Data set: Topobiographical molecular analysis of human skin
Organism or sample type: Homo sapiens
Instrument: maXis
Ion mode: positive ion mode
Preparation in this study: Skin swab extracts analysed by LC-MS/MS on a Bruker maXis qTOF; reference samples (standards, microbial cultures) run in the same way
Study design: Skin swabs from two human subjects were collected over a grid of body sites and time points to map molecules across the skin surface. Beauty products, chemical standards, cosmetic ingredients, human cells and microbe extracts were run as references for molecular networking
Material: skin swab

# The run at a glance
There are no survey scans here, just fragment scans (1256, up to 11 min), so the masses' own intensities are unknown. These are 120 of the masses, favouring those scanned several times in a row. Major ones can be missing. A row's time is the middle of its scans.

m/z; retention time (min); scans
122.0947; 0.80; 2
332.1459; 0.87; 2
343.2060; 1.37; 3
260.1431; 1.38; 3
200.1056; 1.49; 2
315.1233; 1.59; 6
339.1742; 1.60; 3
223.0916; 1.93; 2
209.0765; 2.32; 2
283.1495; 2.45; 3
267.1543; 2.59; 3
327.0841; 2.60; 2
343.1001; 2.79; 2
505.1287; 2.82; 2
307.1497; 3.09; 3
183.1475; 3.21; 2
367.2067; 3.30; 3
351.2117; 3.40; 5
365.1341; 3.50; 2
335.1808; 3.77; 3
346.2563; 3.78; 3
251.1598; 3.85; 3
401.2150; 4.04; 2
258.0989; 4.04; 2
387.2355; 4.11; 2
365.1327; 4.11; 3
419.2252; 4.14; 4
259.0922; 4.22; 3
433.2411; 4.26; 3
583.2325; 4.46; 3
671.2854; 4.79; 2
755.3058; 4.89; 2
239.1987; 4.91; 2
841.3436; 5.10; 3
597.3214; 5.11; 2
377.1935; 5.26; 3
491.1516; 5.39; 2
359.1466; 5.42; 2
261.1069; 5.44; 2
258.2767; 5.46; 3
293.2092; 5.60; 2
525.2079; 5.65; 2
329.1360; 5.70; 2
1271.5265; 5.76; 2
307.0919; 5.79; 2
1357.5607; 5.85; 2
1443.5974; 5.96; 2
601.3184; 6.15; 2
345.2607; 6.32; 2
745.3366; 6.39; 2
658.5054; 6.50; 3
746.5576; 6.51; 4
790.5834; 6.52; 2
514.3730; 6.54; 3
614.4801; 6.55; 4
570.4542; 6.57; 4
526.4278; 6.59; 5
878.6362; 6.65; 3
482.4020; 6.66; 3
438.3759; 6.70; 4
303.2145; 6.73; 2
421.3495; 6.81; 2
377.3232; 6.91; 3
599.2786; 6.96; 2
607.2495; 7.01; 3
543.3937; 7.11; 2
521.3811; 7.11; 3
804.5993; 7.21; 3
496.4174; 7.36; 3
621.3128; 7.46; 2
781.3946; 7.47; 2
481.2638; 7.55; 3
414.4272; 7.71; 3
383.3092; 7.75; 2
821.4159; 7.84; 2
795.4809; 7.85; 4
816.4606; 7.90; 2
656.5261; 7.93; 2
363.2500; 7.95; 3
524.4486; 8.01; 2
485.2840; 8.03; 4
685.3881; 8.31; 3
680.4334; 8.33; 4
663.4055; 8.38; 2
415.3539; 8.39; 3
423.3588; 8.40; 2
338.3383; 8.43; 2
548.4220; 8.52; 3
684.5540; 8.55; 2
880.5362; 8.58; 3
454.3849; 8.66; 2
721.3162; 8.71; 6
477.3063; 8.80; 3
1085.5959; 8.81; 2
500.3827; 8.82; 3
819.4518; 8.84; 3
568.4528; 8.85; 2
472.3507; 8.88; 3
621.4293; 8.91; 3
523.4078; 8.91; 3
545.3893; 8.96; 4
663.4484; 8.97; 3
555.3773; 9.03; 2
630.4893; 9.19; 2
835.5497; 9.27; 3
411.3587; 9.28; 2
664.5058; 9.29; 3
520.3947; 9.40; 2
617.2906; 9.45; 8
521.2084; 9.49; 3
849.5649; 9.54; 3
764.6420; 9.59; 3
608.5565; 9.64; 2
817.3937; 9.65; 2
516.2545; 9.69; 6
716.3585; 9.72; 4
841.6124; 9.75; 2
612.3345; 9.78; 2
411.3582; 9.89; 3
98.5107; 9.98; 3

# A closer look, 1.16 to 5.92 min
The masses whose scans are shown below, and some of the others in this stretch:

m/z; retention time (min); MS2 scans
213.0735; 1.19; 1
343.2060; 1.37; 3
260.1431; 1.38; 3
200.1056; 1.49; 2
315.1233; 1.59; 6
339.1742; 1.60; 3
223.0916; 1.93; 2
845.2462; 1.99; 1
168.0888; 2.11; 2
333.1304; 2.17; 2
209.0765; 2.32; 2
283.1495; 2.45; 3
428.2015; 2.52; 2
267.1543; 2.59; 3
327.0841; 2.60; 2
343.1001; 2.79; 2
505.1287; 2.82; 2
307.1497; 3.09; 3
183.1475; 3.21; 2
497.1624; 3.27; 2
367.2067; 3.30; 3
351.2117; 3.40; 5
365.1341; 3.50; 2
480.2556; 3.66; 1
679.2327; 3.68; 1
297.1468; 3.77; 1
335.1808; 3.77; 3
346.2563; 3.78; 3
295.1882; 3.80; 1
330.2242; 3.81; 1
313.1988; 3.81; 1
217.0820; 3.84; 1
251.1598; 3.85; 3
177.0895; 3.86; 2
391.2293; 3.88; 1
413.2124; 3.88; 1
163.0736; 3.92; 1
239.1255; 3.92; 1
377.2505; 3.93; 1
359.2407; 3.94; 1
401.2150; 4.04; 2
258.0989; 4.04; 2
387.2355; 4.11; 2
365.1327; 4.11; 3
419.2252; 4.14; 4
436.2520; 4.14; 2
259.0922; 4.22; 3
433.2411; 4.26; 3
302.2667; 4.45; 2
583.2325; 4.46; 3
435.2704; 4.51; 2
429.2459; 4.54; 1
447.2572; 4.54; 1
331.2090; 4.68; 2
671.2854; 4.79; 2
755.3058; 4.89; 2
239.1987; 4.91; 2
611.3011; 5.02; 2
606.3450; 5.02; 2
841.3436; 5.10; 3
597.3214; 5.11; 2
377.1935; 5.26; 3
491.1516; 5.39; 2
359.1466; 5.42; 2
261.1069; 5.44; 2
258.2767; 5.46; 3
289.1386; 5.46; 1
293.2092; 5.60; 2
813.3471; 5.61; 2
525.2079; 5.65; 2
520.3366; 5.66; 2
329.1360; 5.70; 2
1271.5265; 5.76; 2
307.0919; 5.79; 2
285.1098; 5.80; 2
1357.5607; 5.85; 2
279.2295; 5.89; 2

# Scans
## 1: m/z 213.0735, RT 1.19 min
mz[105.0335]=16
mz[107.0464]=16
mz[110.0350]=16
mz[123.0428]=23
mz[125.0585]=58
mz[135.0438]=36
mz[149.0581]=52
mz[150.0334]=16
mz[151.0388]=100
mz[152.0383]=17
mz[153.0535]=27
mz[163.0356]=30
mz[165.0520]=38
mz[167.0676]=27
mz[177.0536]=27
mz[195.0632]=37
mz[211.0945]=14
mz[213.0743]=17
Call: Tentative composition C10H13O5+. Confidence 0.72.

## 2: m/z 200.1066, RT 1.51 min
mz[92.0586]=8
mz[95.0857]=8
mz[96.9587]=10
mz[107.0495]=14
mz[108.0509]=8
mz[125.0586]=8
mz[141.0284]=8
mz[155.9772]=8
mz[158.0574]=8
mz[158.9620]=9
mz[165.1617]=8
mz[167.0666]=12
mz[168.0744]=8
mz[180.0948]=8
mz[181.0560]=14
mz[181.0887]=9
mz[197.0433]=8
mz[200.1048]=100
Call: Tentative composition C13H14NO+. This spectrum alone may not be enough to confirm it.

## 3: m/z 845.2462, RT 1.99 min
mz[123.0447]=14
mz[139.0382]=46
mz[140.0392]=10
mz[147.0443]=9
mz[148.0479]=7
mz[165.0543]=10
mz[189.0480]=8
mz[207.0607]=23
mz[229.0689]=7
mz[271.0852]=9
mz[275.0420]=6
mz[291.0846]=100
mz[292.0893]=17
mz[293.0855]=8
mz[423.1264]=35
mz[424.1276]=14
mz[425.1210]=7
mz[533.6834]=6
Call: [2M+H]+ of C20H22O10; a weak lead is Oc1ccc(C2Oc3cc(OC4OCC(O)C(O)C4O)cc(O)c3CC2O)cc1O or something close to it. Another ion of the same compound would help confirm this. Confidence 0.62.

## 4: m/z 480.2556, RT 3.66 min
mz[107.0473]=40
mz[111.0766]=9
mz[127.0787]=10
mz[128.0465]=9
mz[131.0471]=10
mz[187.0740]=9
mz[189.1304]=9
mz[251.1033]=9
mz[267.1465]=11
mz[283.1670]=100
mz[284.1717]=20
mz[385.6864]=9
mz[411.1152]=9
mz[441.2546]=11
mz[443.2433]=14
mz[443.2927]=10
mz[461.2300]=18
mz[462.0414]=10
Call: [M+NH4]+ of C25H34O8; probably OCC1OC(OC(CCCCc2ccc(O)cc2)CCc2ccc(O)cc2)C(O)C(O)C1O or a near isomer. A better scan would help confirm this. Confidence 0.73.
Ranked candidates for C25H34O8 [M+NH4]+: OCC1OC(OC(CCCCc2ccc(O)cc2)CCc2ccc(O)cc2)C(O)C(O)C1O: 0.47; OCC1OC(Oc2ccc(CCCCC(O)CCc3ccc(O)cc3)cc2)C(O)C(O)C1O: 0.03; something else: 0.50

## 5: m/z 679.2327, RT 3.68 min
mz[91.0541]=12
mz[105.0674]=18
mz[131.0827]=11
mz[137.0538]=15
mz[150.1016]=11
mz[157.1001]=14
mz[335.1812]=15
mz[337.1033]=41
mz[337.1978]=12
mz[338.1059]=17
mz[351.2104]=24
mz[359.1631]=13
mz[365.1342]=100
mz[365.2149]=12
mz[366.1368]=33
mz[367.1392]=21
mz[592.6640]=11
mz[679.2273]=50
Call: Tentative composition C34H40NaO13+. Another ion of the same compound would help confirm this. Confidence 0.76.

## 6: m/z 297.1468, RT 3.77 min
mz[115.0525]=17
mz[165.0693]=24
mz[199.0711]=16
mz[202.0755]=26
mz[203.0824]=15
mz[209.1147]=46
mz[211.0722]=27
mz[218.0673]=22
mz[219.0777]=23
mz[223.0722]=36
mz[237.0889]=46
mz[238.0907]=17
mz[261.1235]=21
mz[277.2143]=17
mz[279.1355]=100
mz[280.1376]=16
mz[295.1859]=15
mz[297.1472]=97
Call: Tentative composition C19H21O3+. A better scan would help confirm this. Confidence 0.70.

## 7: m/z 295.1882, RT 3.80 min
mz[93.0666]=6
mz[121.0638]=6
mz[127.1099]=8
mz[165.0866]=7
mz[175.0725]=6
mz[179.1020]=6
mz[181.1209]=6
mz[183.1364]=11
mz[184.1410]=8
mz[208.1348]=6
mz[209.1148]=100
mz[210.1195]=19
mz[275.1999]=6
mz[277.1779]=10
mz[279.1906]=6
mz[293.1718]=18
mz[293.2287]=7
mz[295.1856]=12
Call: Likely formula C17H26O4 ([M+H]+, ion C17H27O4+). A better scan would help confirm this. Confidence 0.71.

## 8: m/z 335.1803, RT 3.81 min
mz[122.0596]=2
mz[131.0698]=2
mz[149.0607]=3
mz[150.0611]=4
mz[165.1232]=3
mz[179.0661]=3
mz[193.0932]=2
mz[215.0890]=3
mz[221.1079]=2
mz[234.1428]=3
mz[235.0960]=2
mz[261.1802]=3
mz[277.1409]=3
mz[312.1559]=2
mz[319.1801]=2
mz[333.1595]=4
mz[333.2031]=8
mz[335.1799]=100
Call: Tentative composition C17H28NaO5+. Another ion of the same compound would help confirm this.

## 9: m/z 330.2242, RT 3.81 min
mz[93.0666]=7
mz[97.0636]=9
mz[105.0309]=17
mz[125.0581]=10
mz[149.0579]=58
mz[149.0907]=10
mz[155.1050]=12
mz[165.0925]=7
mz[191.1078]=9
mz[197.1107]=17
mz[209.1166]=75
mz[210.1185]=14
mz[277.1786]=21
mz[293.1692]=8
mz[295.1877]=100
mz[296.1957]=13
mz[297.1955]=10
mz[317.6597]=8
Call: Tentative composition C17H32NO5+. Confidence 0.51.

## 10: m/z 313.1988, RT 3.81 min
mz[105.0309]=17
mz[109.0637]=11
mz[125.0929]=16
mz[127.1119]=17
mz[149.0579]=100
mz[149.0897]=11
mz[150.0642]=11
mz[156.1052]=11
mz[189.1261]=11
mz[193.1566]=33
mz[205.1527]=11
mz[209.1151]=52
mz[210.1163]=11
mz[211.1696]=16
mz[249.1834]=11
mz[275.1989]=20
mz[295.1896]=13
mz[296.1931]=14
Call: [M+H]+ of C17H28O5; best candidate, uncertain: Arteether, CCOC1OC2OC3(C)CCC4C(C)CCC(C1C)C24OO3. A better scan would help confirm this. Confidence 0.52.
Ranked candidates for C17H28O5 [M+H]+: Arteether, CCOC1OC2OC3(C)CCC4C(C)CCC(C1C)C24OO3: 0.52; something else: 0.48

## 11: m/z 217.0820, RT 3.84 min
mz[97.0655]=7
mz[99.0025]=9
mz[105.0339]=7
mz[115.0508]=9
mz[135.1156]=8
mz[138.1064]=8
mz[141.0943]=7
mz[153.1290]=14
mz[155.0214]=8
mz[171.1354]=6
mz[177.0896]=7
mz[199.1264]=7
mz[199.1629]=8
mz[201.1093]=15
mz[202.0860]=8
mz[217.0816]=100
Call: Composition C11H14NaO3+; not identified further. Another ion of the same compound would help confirm this.

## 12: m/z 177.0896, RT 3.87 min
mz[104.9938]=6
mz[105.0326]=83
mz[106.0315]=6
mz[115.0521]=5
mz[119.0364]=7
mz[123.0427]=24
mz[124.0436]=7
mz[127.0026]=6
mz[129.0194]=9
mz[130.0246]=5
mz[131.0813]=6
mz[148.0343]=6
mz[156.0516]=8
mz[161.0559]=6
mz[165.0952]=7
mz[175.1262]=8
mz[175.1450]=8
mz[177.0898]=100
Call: Composition C11H13O2+; not identified further. A better scan would help confirm this. Confidence 0.97.

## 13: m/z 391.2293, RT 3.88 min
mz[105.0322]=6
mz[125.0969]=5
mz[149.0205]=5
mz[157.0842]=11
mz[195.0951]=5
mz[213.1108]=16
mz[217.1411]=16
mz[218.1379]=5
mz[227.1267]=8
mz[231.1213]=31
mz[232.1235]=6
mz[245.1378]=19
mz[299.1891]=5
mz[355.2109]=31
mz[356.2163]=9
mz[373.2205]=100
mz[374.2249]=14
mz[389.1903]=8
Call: Tentative composition C19H35O8+.

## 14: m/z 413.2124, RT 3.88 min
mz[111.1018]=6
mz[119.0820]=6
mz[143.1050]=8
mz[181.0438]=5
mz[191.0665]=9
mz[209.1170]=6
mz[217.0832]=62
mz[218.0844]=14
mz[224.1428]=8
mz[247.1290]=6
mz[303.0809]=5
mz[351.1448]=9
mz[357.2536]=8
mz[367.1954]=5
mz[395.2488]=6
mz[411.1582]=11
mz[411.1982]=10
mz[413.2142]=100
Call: Tentative composition C19H34NaO8+.

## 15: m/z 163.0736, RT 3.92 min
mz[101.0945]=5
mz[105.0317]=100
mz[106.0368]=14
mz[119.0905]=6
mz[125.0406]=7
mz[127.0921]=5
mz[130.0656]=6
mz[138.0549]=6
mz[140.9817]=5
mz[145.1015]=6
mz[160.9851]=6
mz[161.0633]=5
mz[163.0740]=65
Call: Likely formula C10H10O2 ([M+H]+, ion C10H11O2+). A better scan would help confirm this. Confidence 0.71.
Ranked candidates for C10H10O2 [M+H]+: Benzoylacetone, CC(=O)CC(=O)c1ccccc1: 0.31; Allyl benzoate, C=CCOC(=O)c1ccccc1: 0.08; something else: 0.61

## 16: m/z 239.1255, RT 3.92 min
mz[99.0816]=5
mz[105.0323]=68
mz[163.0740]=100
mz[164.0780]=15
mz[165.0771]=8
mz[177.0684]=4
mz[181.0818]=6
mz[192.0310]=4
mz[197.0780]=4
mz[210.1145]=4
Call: Likely formula C13H18O4 ([M+H]+, ion C13H19O4+). Confidence 0.87. Class: Benzene and substituted derivatives. A better scan would help confirm this.
Ranked candidates for C13H18O4 [M+H]+: 1-(2-hydroxypropoxy)propan-2-yl benzoate, CC(O)COCC(C)OC(=O)c1ccccc1: 0.29; 3-(3-hydroxypropoxy)propyl benzoate, O=C(OCCCOCCCO)c1ccccc1: 0.10; 2-(2-hydroxypropoxy)propyl benzoate, CC(O)COC(C)COC(=O)c1ccccc1: 0.05; 1-(1-hydroxypropan-2-yloxy)propan-2-yl benzoate, CC(CO)OCC(C)OC(=O)c1ccccc1: 0.05; 2-(1-hydroxypropan-2-yloxy)propyl benzoate, CC(CO)OC(C)COC(=O)c1ccccc1: 0.03; something else: 0.48

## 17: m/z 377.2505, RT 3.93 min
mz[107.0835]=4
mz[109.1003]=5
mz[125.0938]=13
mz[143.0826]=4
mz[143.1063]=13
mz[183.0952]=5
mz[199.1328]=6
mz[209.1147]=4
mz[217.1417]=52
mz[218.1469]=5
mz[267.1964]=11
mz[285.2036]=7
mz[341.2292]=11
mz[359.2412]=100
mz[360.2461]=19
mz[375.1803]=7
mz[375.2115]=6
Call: Tentative composition C19H37O7+.

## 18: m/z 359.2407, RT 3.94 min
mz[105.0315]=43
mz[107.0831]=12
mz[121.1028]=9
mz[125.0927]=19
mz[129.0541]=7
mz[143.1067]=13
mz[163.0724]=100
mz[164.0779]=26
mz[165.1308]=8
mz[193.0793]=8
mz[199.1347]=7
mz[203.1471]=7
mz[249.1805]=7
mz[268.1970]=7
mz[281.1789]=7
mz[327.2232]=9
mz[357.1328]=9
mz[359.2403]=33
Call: Tentative composition C19H35O6+. Another ion of the same compound would help confirm this. Some main peaks are unassigned, so the spectrum may be mixed.

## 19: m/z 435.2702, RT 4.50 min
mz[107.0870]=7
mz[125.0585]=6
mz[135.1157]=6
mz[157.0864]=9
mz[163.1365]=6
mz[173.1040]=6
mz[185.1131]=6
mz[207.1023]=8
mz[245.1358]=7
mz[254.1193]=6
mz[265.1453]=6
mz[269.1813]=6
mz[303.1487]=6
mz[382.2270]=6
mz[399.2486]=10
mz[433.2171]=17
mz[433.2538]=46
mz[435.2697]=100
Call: Tentative composition C23H40NaO6+. Another ion of the same compound would help confirm this.

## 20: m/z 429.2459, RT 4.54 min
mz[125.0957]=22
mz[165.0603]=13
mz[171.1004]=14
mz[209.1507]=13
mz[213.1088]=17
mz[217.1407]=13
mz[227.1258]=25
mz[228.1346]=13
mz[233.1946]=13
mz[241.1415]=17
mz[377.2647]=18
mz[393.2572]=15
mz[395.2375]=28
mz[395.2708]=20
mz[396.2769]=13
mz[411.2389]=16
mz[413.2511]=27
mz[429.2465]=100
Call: Tentative composition C22H37O8+. Another ion of the same compound would help confirm this.

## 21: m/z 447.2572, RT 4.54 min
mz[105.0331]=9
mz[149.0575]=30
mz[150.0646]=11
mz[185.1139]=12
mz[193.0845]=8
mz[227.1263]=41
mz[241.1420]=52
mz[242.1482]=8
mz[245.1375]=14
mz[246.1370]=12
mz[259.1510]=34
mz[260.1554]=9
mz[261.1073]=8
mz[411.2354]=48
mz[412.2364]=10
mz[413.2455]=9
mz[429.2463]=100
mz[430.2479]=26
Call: Tentative composition C22H39O9+.

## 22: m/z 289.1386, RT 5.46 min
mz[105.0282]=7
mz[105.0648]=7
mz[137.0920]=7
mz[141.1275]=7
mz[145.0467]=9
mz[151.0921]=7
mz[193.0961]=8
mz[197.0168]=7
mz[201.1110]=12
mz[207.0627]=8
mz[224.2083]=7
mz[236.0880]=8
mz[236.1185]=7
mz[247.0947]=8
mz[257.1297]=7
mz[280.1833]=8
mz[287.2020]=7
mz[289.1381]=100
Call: Composition C15H22NaO4+; not identified further. Another ion of the same compound would help confirm this.

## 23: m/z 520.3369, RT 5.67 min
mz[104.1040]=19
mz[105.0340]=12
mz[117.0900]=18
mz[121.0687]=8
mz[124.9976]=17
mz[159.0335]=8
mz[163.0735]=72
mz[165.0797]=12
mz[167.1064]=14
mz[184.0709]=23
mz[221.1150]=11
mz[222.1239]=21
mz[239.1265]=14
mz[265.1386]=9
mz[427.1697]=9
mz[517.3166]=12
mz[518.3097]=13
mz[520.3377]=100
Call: Tentatively the lipid LPC 18:2 (C26H50NO7P, [M+H]+). A better scan would help confirm this. Confidence 0.53.

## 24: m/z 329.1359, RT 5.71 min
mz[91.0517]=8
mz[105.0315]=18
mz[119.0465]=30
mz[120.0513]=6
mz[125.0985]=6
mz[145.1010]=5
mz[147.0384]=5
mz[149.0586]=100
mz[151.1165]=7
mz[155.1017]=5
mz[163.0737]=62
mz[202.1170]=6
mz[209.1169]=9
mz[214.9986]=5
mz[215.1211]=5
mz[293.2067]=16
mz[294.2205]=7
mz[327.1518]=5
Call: [M+H]+ of C19H20O5; best candidate, uncertain: 2-(2-benzoyloxyethoxy)ethyl 4-methylbenzoate, Cc1ccc(C(=O)OCCOCCOC(=O)c2ccccc2)cc1. Confidence 0.56.
Ranked candidates for C19H20O5 [M+H]+: 2-(2-benzoyloxyethoxy)ethyl 4-methylbenzoate, Cc1ccc(C(=O)OCCOCCOC(=O)c2ccccc2)cc1: 0.56; something else: 0.44

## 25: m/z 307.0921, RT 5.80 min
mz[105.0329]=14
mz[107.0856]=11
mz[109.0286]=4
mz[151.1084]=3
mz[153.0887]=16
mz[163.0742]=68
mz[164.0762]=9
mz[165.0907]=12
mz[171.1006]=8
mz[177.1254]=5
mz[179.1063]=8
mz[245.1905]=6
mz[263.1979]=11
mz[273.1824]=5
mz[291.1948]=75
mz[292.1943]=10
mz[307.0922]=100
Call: Tentative composition C17H16NaO4+.

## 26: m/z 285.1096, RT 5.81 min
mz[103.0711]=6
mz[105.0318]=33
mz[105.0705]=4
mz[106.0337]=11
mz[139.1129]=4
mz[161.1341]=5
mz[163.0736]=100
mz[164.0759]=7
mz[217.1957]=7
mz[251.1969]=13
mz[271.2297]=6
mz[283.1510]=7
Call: [M+H]+ of C17H16O4; best candidate, uncertain: CC(COC(=O)c1ccccc1)OC(=O)c1ccccc1. Confidence 0.65. Class: Benzene and substituted derivatives.
Ranked candidates for C17H16O4 [M+H]+: CC(COC(=O)c1ccccc1)OC(=O)c1ccccc1: 0.65; 3-benzoyloxypropyl benzoate, O=C(OCCCOC(=O)c1ccccc1)c1ccccc1: 0.14; something else: 0.21

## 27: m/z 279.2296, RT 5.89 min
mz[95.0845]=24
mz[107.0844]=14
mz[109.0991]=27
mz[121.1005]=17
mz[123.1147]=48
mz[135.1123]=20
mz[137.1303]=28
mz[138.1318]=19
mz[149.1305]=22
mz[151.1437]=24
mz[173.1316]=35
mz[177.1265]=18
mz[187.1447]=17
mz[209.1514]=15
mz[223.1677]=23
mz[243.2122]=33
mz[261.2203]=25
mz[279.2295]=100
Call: Tentative composition C18H31O2+. A better scan would help confirm this. Confidence 0.79.

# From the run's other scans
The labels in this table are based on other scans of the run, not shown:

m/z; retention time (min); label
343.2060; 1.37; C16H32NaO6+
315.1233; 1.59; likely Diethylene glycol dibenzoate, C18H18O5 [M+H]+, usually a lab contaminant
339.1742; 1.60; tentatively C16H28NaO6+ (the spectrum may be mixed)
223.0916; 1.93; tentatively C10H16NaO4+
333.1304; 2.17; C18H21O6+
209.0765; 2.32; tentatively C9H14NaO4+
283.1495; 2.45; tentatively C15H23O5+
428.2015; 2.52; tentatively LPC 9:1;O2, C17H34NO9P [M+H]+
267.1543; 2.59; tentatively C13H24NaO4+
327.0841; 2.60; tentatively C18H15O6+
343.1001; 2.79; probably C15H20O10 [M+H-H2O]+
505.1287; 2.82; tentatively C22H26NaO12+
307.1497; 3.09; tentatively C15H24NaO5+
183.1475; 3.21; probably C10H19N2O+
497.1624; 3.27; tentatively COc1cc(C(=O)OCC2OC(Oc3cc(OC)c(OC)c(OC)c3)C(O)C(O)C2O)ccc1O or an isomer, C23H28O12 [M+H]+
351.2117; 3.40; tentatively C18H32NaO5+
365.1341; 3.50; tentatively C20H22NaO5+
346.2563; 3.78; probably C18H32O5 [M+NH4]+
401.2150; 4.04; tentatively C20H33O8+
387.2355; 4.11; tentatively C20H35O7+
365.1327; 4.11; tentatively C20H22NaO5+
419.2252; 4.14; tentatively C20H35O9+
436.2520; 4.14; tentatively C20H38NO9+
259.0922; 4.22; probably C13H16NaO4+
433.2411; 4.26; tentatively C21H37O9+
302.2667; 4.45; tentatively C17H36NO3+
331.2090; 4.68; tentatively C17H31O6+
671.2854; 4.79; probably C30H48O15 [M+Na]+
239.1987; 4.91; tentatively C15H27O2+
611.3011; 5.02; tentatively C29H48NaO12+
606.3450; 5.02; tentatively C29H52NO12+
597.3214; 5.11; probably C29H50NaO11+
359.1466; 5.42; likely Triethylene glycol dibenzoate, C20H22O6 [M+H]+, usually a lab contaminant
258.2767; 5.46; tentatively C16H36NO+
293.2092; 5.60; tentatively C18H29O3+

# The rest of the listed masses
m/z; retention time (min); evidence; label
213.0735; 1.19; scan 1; tentatively C10H13O5+
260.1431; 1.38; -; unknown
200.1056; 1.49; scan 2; tentatively C13H14NO+
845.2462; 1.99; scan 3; tentatively Oc1ccc(C2Oc3cc(OC4OCC(O)C(O)C4O)cc(O)c3CC2O)cc1O or an isomer, C20H22O10 [2M+H]+
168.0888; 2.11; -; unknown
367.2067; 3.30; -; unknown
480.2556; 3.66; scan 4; likely OCC1OC(OC(CCCCc2ccc(O)cc2)CCc2ccc(O)cc2)C(O)C(O)C1O or an isomer, C25H34O8 [M+NH4]+
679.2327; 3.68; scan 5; tentatively C34H40NaO13+
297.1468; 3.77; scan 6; tentatively C19H21O3+
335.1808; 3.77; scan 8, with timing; probably [M+Na]+ of the molecule that gives 313.1988 (tentatively Arteether)
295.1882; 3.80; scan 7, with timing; probably [M+H-H2O]+ of the molecule that gives 313.1988 (tentatively Arteether)
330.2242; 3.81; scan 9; tentatively C17H32NO5+
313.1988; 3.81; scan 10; tentatively Arteether, C17H28O5 [M+H]+
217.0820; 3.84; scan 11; probably C11H14NaO3+
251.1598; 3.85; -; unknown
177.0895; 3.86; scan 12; probably C11H13O2+
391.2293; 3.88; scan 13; tentatively C19H35O8+
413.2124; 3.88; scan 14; tentatively C19H34NaO8+
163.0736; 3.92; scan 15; probably C10H10O2 [M+H]+
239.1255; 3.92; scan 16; probably C13H18O4 [M+H]+
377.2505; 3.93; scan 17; tentatively C19H37O7+
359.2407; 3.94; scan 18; tentatively C19H35O6+ (the spectrum may be mixed)
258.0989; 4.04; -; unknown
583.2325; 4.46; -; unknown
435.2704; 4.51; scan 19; tentatively C23H40NaO6+
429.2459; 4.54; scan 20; tentatively C22H37O8+
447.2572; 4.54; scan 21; tentatively C22H39O9+
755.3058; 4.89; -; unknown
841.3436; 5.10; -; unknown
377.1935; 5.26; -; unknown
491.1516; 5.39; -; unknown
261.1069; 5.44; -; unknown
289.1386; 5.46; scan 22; probably C15H22NaO4+
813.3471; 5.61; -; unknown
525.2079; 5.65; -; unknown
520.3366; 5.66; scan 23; tentatively LPC 18:2, C26H50NO7P [M+H]+
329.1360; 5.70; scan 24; tentatively 2-(2-benzoyloxyethoxy)ethyl 4-methylbenzoate, C19H20O5 [M+H]+, usually a lab contaminant
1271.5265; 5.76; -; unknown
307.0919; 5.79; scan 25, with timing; probably [M+Na]+ of the molecule that gives 285.1098 (tentatively CC(COC(=O)c1ccccc1)OC(=O)c1ccccc1), usually a lab contaminant
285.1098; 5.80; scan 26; tentatively CC(COC(=O)c1ccccc1)OC(=O)c1ccccc1, C17H16O4 [M+H]+, usually a lab contaminant
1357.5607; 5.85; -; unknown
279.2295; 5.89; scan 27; tentatively C18H31O2+

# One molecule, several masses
- At 3.81 min, 3 masses probably come from one molecule, tentatively Arteether (C17H28O5): 313.1988 [M+H]+, 335.1808 [M+Na]+ and 295.1882 [M+H-H2O]+.
- At 5.80 min, 2 masses probably come from one molecule, tentatively CC(COC(=O)c1ccccc1)OC(=O)c1ccccc1 (C17H16O4), usually a lab contaminant: 285.1098 [M+H]+ and 307.0919 [M+Na]+.